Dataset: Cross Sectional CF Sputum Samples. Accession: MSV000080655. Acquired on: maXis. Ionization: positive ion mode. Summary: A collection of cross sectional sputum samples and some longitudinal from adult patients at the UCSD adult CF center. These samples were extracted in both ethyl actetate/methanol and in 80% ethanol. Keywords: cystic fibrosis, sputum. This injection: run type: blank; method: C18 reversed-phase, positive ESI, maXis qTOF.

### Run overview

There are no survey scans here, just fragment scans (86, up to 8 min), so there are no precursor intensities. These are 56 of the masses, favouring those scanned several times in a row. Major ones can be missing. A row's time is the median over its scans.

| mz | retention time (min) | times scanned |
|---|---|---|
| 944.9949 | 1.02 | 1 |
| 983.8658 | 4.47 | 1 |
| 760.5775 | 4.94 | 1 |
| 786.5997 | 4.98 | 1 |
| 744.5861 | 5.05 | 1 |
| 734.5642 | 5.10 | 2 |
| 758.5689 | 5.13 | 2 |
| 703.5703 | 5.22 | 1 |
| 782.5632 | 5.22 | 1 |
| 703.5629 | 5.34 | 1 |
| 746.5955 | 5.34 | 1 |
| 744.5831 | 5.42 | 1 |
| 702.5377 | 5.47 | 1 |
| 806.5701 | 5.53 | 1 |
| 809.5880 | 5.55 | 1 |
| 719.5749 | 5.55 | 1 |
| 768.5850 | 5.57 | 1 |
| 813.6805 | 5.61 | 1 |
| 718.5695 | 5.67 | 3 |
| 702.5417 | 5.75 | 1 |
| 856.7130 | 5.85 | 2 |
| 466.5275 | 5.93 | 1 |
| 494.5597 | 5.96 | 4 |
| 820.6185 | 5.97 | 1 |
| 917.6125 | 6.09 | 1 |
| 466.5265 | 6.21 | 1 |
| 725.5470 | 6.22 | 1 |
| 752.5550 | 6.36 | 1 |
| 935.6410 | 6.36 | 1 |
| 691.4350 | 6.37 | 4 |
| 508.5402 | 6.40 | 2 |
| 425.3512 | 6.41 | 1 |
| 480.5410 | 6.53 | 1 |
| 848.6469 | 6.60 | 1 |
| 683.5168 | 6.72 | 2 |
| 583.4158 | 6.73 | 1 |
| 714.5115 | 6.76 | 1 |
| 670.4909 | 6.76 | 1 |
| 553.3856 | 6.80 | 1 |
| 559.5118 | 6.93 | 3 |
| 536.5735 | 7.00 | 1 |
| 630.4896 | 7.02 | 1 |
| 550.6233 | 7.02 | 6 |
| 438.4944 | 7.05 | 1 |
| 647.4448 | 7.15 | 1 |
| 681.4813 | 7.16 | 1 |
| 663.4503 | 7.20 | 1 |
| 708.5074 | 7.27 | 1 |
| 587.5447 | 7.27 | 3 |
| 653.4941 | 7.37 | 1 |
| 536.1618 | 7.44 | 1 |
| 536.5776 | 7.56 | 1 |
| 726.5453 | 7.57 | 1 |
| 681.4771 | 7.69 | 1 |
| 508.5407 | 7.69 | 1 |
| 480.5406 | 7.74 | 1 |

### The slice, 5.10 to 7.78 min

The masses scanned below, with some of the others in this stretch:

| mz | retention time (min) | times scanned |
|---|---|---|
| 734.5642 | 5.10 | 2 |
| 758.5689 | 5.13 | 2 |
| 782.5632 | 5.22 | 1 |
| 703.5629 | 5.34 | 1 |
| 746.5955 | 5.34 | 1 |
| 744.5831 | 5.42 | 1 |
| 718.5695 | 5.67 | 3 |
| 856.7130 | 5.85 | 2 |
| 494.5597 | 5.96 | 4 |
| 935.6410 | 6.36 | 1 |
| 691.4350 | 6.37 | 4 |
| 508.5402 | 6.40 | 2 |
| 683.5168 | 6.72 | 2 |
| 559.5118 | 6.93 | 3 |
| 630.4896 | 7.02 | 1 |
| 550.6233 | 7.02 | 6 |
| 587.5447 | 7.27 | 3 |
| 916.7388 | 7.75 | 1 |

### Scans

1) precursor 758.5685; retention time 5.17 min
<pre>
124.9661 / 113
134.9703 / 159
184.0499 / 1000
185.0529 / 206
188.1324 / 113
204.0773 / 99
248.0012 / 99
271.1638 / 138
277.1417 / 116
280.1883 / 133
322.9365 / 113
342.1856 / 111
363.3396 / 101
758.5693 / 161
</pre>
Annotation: Tentative composition C42H81NO8P+. Confidence 0.61.
Annotated peaks: 758.5693: C42H81NO8P+ (precursor) | 277.1417: C16H21O4+ | 204.0773: C8H15NO3P+

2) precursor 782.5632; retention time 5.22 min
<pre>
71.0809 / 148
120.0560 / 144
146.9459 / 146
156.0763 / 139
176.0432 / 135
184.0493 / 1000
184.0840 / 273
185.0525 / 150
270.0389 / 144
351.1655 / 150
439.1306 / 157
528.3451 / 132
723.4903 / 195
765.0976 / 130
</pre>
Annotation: Neutral losses: C3H9N to 723.4903. Low-mass fragments fit 156.0763 C6H10N3O2+.

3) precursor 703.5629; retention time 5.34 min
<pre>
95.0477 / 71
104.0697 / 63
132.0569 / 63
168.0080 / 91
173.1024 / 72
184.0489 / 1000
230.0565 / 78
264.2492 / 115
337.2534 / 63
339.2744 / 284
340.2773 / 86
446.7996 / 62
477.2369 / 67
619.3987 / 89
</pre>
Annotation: Tentative composition C40H80O7P+. This ion alone may not settle the call. Confidence 0.59.
Annotated peaks: 337.2534: C24H33O+

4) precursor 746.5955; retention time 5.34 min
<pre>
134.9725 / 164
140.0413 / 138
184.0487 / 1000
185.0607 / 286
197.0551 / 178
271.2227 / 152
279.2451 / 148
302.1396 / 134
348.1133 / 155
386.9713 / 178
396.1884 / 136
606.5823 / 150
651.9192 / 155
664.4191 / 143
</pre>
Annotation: No annotation.

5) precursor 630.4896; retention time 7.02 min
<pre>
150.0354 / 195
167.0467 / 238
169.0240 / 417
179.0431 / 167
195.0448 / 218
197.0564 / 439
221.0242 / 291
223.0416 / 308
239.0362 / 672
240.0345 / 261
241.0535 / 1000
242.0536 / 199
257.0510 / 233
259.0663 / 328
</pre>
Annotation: Low-mass fragments fit 169.0240 C6H5N2O4+.

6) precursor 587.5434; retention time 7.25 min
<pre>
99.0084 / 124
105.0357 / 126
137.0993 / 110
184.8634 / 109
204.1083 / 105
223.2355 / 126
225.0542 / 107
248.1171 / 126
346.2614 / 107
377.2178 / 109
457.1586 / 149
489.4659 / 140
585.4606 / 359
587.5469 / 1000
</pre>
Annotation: Low-mass fragments fit 99.0084 C4H3O3+.

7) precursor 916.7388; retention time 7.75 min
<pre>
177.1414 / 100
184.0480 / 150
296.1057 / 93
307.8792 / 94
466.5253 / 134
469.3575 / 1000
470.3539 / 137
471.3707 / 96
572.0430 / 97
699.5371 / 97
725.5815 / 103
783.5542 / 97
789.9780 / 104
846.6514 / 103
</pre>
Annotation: Tentative composition C59H98NO6+. Confidence 0.83.
Annotated peaks: 725.5815: C50H77O3+ | 699.5371: C47H71O4+ | 470.3539: C34H46O+• | 469.3575: C30H47NO3+• | 296.1057: C21H14NO+

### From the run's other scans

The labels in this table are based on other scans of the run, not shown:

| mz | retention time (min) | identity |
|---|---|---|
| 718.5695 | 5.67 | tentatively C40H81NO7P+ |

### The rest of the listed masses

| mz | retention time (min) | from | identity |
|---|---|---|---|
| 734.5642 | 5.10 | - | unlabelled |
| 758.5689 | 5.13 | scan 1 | tentatively C42H81NO8P+ |
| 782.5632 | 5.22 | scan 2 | unlabelled |
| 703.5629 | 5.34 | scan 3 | tentatively C40H80O7P+ |
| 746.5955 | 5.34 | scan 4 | unlabelled |
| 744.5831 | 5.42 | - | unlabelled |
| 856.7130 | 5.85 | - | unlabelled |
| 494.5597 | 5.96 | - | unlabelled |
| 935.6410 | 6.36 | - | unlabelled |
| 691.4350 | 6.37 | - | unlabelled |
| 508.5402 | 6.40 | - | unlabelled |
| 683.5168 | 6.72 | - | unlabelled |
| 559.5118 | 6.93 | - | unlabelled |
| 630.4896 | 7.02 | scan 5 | unlabelled |
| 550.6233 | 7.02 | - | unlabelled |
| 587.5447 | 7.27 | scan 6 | unlabelled |
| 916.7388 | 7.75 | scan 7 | tentatively C59H98NO6+ |